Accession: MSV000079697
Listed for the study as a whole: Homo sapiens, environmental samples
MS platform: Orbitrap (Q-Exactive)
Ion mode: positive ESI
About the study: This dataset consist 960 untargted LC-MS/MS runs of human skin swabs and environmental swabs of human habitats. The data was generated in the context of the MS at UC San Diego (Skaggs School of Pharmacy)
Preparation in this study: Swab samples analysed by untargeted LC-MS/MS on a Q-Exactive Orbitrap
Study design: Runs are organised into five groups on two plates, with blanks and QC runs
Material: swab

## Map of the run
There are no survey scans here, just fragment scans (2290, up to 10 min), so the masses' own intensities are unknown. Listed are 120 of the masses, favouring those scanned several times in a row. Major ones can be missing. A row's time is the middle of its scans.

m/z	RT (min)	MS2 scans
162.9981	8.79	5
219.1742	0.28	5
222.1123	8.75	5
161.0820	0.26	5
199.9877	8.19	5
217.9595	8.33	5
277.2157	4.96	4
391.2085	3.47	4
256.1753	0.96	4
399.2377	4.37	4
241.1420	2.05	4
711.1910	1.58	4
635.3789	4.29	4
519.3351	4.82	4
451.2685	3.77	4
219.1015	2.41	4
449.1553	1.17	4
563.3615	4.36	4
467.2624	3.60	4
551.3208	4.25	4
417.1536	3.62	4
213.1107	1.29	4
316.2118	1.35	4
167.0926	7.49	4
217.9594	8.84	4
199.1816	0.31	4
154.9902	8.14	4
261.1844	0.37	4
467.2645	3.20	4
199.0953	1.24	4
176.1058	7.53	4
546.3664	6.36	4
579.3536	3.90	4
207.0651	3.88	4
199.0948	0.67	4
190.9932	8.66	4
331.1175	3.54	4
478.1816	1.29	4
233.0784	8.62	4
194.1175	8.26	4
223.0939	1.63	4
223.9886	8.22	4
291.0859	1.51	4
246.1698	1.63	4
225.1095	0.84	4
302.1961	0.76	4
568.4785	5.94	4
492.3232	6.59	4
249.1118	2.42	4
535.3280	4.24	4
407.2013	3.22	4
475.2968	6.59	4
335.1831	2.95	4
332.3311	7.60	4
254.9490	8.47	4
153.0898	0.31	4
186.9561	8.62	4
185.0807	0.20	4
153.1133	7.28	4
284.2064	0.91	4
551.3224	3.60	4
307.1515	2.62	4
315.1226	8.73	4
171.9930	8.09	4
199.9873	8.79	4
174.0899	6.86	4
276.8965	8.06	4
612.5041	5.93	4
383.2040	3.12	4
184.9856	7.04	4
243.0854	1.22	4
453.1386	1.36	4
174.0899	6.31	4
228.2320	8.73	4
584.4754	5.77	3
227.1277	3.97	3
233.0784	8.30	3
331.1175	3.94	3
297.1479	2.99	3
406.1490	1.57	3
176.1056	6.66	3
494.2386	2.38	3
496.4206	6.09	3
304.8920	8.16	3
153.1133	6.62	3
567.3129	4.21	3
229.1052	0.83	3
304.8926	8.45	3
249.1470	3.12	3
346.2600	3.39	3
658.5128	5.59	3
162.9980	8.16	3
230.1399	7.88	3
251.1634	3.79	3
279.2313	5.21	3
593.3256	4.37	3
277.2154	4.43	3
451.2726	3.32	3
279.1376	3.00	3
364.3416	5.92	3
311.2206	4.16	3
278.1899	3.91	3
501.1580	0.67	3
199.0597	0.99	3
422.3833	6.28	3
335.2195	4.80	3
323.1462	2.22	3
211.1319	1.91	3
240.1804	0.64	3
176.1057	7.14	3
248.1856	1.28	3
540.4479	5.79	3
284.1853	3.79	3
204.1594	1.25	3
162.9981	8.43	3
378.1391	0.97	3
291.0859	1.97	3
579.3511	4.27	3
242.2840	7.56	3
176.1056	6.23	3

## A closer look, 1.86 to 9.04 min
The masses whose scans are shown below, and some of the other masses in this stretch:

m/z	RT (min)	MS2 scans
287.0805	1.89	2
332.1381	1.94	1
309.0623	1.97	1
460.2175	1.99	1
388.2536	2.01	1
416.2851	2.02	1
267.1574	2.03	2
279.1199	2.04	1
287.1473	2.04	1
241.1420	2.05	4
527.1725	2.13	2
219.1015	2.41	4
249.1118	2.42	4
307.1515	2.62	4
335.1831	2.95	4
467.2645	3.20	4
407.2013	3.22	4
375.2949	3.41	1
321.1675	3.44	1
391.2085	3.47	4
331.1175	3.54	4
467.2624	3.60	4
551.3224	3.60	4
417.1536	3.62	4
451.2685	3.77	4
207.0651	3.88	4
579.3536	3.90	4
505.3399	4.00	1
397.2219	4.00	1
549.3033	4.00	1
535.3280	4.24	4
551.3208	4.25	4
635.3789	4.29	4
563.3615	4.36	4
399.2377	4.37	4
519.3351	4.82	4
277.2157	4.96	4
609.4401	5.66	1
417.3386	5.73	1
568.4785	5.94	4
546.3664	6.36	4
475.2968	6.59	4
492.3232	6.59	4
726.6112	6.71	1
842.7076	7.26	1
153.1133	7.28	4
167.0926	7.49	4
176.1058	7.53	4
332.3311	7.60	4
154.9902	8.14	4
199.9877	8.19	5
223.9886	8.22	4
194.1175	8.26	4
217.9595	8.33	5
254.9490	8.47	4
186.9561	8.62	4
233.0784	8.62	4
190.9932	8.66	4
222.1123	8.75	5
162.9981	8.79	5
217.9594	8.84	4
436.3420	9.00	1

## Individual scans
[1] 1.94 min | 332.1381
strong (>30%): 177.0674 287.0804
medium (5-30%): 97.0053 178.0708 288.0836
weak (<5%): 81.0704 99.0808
Ranked ion formulas (unconfirmed): C11H28NO6P2+ 0.09. Losses from the precursor: C2H7N to 287.0804.

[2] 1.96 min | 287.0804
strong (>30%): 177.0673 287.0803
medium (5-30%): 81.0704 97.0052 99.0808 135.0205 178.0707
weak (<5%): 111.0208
Likely CCC1(COP(C)(=O)OC)COP(C)(=O)OC1 (C9H20O6P2, [M+H]+). Likely class: Organooxygen compounds.
Structure candidates for C9H20O6P2 [M+H]+, most likely first: CCC1(COP(C)(=O)OC)COP(C)(=O)OC1 0.78; something else 0.22
Peaks: 81.0704 C6H9+; 97.0052 CH6O3P+; 99.0808 C6H11O+; 111.0208 C2H8O3P+; 135.0205 C4H8O3P+; 177.0673 C7H14O3P+ (piece *CC1(CC)COP(C)(=O)OC1); 287.0803 precursor

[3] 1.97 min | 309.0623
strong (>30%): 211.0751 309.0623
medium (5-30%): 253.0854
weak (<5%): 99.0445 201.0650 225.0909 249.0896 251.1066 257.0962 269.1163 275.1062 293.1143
Elutes with scan 2, and together they fit one molecule, C9H20O6P2, as [M+H]+ there and [M+Na]+ here. So this ion is probably C9H20NaO6P2+.

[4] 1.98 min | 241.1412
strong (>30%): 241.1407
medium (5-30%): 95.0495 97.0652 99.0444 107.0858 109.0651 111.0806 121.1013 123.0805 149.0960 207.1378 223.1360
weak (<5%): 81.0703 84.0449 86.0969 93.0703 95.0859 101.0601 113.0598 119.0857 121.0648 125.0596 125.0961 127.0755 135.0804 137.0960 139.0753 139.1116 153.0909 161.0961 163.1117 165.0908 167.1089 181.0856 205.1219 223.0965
Small ions: 101.0601 C5H9O2+, 86.0969 C5H12N+.

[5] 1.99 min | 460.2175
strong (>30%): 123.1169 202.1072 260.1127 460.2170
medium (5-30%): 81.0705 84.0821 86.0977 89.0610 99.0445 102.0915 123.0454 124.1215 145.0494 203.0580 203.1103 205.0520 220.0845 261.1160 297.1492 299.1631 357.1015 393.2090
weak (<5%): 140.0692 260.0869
Best ion formula, uncertain: C21H34NO10+.
Structure candidates for C21H33NO10 [M+H]+, most likely first: CC1(C)CC(OC(=O)CCC(=O)O)CC(C)(C)N1CCOC(=O)CCC(=O)OCC(=O)O (in silico) 0.11; something else 0.89
Peaks: 81.0705 C6H9+; 99.0445 C5H7O2+; 102.0915 C5H12NO+; 123.1169 C9H15+; 145.0494 C6H9O4+; 202.1072 C9H16NO4+; 203.0580 C11H9NO3+•; 260.1127 C11H18NO6+; 297.1492 C19H21O3+; 299.1631 C19H23O3+; 460.2170 precursor

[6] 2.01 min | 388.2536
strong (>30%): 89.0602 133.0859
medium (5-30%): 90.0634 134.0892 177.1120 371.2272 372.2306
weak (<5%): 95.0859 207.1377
Likely Octaethylene glycol, OCCOCCOCCOCCOCCOCCOCCOCCO (C16H34O9, [M+NH4]+).
Structure candidates for C16H34O9 [M+NH4]+, most likely first: Octaethylene glycol, OCCOCCOCCOCCOCCOCCOCCOCCO 0.89; something else 0.11
Peaks: 89.0602 C4H9O2+ (piece *CCOCCO); 95.0859 C7H11+; 133.0859 C6H13O3+ (piece *CCOCCOCCO); 177.1120 C8H17O4+ (piece *CCOCCOCCOCCO); 207.1377 C13H19O2+; 371.2272 C16H35O9+ (NH3 lost)

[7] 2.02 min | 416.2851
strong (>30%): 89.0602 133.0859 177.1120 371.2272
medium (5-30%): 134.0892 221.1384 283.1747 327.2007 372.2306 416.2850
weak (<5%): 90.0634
Ion C18H42NO9+, likely [M+NH4]+ of C18H38O9; structure open.
Structure candidates for C18H38O9 [M+NH4]+, most likely first: 3,6,9,12,15,18,21,24-octaoxahexacosan-1-ol, CCOCCOCCOCCOCCOCCOCCOCCOCCO 0.41; something else 0.59
Peaks: 89.0602 C4H9O2+; 133.0859 C6H13O3+; 177.1120 C8H17O4+; 221.1384 C10H21O5+; 283.1747 C12H27O7+; 327.2007 C14H31O8+ (C4H11NO lost); 371.2272 C16H35O9+ (C2H7N lost); 416.2850 precursor

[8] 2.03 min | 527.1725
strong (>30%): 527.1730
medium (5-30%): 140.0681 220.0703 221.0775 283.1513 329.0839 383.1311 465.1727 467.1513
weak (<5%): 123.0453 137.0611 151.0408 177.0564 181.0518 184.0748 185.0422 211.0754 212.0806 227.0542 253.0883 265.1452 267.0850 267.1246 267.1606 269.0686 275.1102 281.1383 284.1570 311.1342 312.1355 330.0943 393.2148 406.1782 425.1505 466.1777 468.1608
Ion C22H32NaO13+, likely [M+Na]+ of C22H32O13; structure open.
Structure candidates for C22H32O13 [M+Na]+, most likely first: COc1cc(CC(O)CO)ccc1OC1OC(COC(=O)CC(C)(O)CC(=O)O)C(O)C(O)C1O (in silico) 0.10; something else 0.90
Peaks: 185.0422 C6H10NaO5+; 211.0754 C14H11O2+; 220.0703 C10H13NaO4+•; 221.0775 C10H14NaO4+; 227.0542 C10H11O6+; 275.1102 C10H20NaO7+; 281.1383 C15H21O5+; 283.1513 C13H24NaO5+; 311.1342 C12H23O9+; 329.0839 C12H18NaO9+; 330.0943 C14H18O9+•; 383.1311 C16H24NaO9+; 465.1727 C21H30NaO10+ (CH2O3 lost); 467.1513 C20H28NaO11+ (C2H4O2 lost); 527.1730 precursor

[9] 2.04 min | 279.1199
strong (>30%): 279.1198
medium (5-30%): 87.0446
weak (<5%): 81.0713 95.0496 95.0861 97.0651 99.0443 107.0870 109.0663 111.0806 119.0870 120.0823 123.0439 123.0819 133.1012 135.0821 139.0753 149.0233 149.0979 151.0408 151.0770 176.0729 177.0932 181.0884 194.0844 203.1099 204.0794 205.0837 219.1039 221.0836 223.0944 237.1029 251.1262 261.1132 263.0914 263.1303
Small ions: 133.1012 C10H13+, 123.0439 C7H7O2+, 111.0806 C7H11O+, 99.0443 C5H7O2+, 97.0651 C6H9O+, 95.0861 C7H11+, 95.0496 C6H7O+, 87.0446 C4H7O2+.

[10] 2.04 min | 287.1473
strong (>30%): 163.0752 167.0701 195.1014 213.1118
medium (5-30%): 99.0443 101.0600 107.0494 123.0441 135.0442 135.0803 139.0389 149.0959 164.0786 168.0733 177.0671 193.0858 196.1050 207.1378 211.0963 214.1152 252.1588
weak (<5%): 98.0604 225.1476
Ion C14H23O6+, likely [M+H]+ of C14H22O6; structure open.
Structure candidates for C14H22O6 [M+H]+, most likely first: COc1cc(CCCO)cc(OC)c1OC(CO)CO 0.14; something else 0.86
Peaks: 99.0443 C5H7O2+; 101.0600 C5H9O2+; 107.0494 C7H7O+; 123.0441 C7H7O2+; 135.0442 C8H7O2+; 139.0389 C7H7O3+; 149.0959 C10H13O+; 167.0701 C9H11O3+; 193.0858 C11H13O3+; 195.1014 C11H15O3+ (C3H8O3 lost); 207.1378 C13H19O2+ (CH4O4 lost); 211.0963 C11H15O4+ (C3H8O2 lost); 213.1118 C11H17O4+ (C3H6O2 lost); 225.1476 C13H21O3+ (CH2O3 lost)

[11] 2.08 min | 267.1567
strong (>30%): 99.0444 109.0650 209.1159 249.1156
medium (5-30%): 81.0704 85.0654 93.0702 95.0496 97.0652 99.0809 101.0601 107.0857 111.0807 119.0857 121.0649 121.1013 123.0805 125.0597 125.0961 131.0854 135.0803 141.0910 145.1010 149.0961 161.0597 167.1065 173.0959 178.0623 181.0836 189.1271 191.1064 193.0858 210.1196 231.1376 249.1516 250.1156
Small ions: 141.0910 C8H13O2+, 111.0807 C7H11O+, 101.0601 C5H9O2+, 99.0809 C6H11O+, 99.0444 C5H7O2+, 97.0652 C6H9O+, 85.0654 C5H9O+, 81.0704 C6H9+.

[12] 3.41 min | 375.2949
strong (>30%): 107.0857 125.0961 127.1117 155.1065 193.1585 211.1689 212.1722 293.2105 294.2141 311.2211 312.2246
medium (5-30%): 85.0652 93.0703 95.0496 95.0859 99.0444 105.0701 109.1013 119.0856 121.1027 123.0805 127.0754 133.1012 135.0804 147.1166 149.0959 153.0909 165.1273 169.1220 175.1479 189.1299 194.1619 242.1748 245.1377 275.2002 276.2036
Small ions: 169.1220 C10H17O2+, 165.1273 C11H17O+, 155.1065 C9H15O2+, 149.0959 C10H13O+, 147.1166 C11H15+, 133.1012 C10H13+, 127.1117 C8H15O+, 127.0754 C7H11O2+, 119.0856 C9H11+, 109.1013 C8H13+, 107.0857 C8H11+, 105.0701 C8H9+, 99.0444 C5H7O2+, 95.0859 C7H11+, 95.0496 C6H7O+, 93.0703 C7H9+, 85.0652 C5H9O+.

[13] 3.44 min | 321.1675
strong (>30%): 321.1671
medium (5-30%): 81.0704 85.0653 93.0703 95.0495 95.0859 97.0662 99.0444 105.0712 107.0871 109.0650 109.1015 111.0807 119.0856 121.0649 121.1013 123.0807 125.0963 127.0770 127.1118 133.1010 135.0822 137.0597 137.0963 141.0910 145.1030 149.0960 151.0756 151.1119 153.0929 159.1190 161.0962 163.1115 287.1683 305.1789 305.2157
Best ion formula, uncertain: C16H26NaO5+. This ion alone may not settle the call.
Peaks: 81.0704 C6H9+; 85.0653 C5H9O+; 93.0703 C7H9+; 95.0495 C6H7O+; 95.0859 C7H11+; 99.0444 C5H7O2+; 109.0650 C7H9O+; 109.1015 C8H13+; 111.0807 C7H11O+; 119.0856 C9H11+; 121.0649 C8H9O+; 121.1013 C9H13+; 127.1118 C8H15O+; 133.1010 C10H13+; 137.0597 C8H9O2+; 137.0963 C9H13O+; 141.0910 C8H13O2+; 149.0960 C10H13O+; 151.0756 C9H11O2+; 151.1119 C10H15O+; 161.0962 C11H13O+; 163.1115 C11H15O+; 321.1671 precursor

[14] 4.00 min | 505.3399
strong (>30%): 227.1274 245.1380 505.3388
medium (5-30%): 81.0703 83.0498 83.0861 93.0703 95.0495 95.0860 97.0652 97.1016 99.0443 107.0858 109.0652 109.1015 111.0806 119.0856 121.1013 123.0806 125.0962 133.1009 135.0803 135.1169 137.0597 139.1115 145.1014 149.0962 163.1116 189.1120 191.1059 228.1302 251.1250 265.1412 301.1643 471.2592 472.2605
Small ions: 163.1116 C11H15O+, 149.0962 C10H13O+, 145.1014 C11H13+, 139.1115 C9H15O+, 135.1169 C10H15+, 133.1009 C10H13+, 121.1013 C9H13+, 119.0856 C9H11+, 111.0806 C7H11O+, 109.1015 C8H13+, 109.0652 C7H9O+, 107.0858 C8H11+, 99.0443 C5H7O2+, 97.1016 C7H13+, 97.0652 C6H9O+, 95.0860 C7H11+, 95.0495 C6H7O+, 93.0703 C7H9+, 83.0861 C6H11+, 81.0703 C6H9+.

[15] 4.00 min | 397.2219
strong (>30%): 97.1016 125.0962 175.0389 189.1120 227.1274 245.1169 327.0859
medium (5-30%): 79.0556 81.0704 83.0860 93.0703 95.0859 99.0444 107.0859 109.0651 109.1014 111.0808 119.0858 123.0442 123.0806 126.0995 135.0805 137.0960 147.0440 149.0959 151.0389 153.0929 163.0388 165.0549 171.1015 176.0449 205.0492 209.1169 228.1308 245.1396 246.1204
Ranked ion formulas (unconfirmed): C21H33O7+ 0.42. Small ions: 171.1015 C9H15O3+, 149.0959 C10H13O+, 137.0960 C9H13O+, 123.0442 C7H7O2+, 119.0858 C9H11+, 111.0808 C7H11O+, 109.1014 C8H13+, 109.0651 C7H9O+, 107.0859 C8H11+, 99.0444 C5H7O2+, 97.1016 C7H13+, 95.0859 C7H11+, 93.0703 C7H9+, 83.0860 C6H11+, 81.0704 C6H9+.

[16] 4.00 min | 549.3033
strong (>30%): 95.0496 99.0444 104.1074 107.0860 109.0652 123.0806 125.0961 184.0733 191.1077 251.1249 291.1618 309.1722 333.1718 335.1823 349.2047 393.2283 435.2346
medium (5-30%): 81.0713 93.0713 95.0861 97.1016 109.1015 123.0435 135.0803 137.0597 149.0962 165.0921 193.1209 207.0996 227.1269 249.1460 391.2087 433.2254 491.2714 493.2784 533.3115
Small ions: 149.0962 C10H13O+, 109.1015 C8H13+, 109.0652 C7H9O+, 107.0860 C8H11+, 104.1074 C5H14NO+, 99.0444 C5H7O2+, 97.1016 C7H13+, 95.0861 C7H11+, 95.0496 C6H7O+.

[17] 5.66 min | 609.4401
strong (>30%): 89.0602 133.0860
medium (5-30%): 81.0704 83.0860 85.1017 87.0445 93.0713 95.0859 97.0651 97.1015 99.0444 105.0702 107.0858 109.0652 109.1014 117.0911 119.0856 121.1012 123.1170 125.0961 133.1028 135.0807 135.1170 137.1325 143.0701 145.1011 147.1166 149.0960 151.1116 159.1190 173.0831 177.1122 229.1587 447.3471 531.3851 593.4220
Small ions: 151.1116 C10H15O+, 149.0960 C10H13O+, 147.1166 C11H15+, 145.1011 C11H13+, 143.0701 C7H11O3+, 137.1325 C10H17+, 135.1170 C10H15+, 133.0860 C6H13O3+, 123.1170 C9H15+, 121.1012 C9H13+, 119.0856 C9H11+, 117.0911 C6H13O2+, 109.1014 C8H13+, 109.0652 C7H9O+, 107.0858 C8H11+, 105.0702 C8H9+, 99.0444 C5H7O2+, 97.1015 C7H13+, 97.0651 C6H9O+, 95.0859 C7H11+, 89.0602 C4H9O2+, 87.0445 C4H7O2+, 85.1017 C6H13+, 83.0860 C6H11+, 81.0704 C6H9+.

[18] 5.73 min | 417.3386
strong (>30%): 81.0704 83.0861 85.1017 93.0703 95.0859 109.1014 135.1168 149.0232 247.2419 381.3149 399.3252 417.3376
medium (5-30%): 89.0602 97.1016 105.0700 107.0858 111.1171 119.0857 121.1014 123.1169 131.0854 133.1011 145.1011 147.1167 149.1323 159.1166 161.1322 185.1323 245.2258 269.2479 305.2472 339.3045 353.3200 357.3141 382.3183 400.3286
Small ions: 161.1322 C12H17+, 159.1166 C12H15+, 149.1323 C11H17+, 147.1167 C11H15+, 145.1011 C11H13+, 135.1168 C10H15+, 133.1011 C10H13+, 131.0854 C10H11+, 123.1169 C9H15+, 121.1014 C9H13+, 119.0857 C9H11+, 111.1171 C8H15+, 109.1014 C8H13+, 107.0858 C8H11+, 105.0700 C8H9+, 97.1016 C7H13+, 95.0859 C7H11+, 93.0703 C7H9+, 89.0602 C4H9O2+, 85.1017 C6H13+, 83.0861 C6H11+, 81.0704 C6H9+.

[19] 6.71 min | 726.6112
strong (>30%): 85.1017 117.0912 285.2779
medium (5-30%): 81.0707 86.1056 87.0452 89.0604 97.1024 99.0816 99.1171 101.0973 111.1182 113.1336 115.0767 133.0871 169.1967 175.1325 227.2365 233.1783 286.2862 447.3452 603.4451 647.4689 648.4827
Best ion formula, uncertain: C39H84NO10+.
Structure candidates for C39H80O10 [M+NH4]+, most likely first: CCCCCCCCCCCCOCC(C)OCC(C)OCC(C)OCC(C)OCC(C)OCC(C)OCC(C)OCC(C)OCC(C)O (in silico) 0.13; CCCCCCCCCCCCOC(C)COC(C)COC(C)COC(C)COC(C)COC(C)COC(C)COC(C)COC(C)CO 0.06; CCCCCCCCCCCCCCCOCC(C)OCC(C)OCC(C)OCC(C)OCC(C)OCC(C)OCCOCCOCCO 0.04; something else 0.77
Peaks: 81.0707 C6H9+; 85.1017 C6H13+; 99.1171 C7H15+; 117.0912 C6H13O2+; 175.1325 C9H19O3+; 227.2365 C15H31O+; 285.2779 C18H37O2+

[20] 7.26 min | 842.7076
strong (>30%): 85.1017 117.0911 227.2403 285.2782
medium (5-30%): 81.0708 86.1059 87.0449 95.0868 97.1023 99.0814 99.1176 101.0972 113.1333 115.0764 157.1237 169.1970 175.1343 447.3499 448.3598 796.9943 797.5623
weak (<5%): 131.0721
Small ions: 117.0911 C6H13O2+, 85.1017 C6H13+.

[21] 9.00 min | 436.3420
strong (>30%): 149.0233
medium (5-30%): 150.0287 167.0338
Ion C26H46NO4+, likely [M+NH4]+ of C26H42O4; structure open. Likely class: Benzene and substituted derivatives.
Structure candidates for C26H42O4 [M+NH4]+, most likely first: Dinonyl phthalate, CCCCCCCCCOC(=O)c1ccccc1C(=O)OCCCCCCCCC 0.10; dinonan-2-yl benzene-1,3-dicarboxylate, CCCCCCCC(C)OC(=O)c1cccc(C(=O)OC(C)CCCCCCC)c1 0.03; Di(2,6-dimethyl-4-heptyl) phthalate, CC(C)CC(CC(C)C)OC(=O)c1ccccc1C(=O)OC(CC(C)C)CC(C)C 0.03; something else 0.84
Peaks: 149.0233 C8H5O3+; 167.0338 C8H7O4+

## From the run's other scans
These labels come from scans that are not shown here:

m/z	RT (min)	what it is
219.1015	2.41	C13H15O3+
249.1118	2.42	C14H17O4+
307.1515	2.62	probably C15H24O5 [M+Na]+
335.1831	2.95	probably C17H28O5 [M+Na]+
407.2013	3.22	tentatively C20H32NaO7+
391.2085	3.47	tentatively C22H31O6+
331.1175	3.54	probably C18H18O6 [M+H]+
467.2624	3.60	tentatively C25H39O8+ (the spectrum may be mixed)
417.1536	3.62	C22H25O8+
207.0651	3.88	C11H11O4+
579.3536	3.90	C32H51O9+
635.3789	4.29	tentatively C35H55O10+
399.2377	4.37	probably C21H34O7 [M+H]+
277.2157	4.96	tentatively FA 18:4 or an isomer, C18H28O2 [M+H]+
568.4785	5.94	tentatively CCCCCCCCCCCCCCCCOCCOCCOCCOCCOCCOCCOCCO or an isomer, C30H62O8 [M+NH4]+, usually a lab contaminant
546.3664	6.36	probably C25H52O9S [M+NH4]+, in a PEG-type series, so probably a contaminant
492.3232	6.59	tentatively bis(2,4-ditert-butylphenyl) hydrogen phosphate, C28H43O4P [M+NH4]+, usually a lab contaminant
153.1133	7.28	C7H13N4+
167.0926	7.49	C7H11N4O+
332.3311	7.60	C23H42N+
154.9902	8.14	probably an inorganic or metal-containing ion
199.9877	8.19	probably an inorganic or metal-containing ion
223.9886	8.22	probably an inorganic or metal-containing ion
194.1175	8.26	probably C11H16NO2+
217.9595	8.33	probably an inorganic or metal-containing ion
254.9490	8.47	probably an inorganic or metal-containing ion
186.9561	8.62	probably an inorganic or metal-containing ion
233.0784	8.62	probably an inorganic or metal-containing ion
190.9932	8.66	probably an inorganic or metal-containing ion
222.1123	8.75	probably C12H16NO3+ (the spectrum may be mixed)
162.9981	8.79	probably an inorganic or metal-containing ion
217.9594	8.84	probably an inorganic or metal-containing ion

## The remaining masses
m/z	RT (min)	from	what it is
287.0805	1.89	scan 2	likely CCC1(COP(C)(=O)OC)COP(C)(=O)OC1, C9H20O6P2 [M+H]+, usually a lab contaminant
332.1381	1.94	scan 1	unlabelled
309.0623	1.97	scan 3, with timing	probably [M+Na]+ of the molecule that gives 287.0805 (likely CCC1(COP(C)(=O)OC)COP(C)(=O)OC1), usually a lab contaminant
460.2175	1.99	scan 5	tentatively C21H34NO10+
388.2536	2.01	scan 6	likely Octaethylene glycol, C16H34O9 [M+NH4]+, usually a lab contaminant
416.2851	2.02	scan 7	probably C18H38O9 [M+NH4]+, in a PEG-type series, so probably a contaminant
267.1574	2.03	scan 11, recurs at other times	unlabelled (perhaps background, or a peak's tail)
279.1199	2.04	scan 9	unlabelled
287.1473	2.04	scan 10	probably C14H22O6 [M+H]+
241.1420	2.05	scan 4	unlabelled
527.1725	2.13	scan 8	probably C22H32O13 [M+Na]+
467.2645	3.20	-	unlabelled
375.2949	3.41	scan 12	unlabelled
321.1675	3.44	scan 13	tentatively C16H26NaO5+
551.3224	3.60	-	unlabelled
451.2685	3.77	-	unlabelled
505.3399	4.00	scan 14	unlabelled
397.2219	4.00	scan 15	unlabelled
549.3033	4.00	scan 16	unlabelled
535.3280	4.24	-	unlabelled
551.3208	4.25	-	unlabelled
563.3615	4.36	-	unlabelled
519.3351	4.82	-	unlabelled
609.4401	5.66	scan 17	unlabelled
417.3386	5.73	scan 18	unlabelled
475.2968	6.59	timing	probably [M+H]+ of the molecule that gives 492.3232 (C28H43O4P), usually a lab contaminant
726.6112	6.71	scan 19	tentatively C39H84NO10+
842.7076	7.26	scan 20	unlabelled
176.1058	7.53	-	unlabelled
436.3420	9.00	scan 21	probably C26H42O4 [M+NH4]+

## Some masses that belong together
- At 1.89 min, 2 masses probably come from one molecule, likely CCC1(COP(C)(=O)OC)COP(C)(=O)OC1 (C9H20O6P2), usually a lab contaminant: 287.0805 [M+H]+ and 309.0623 [M+Na]+.
- At 6.59 min, 2 masses probably come from one molecule, tentatively bis(2,4-ditert-butylphenyl) hydrogen phosphate (C28H43O4P), usually a lab contaminant: 492.3232 [M+NH4]+ and 475.2968 [M+H]+.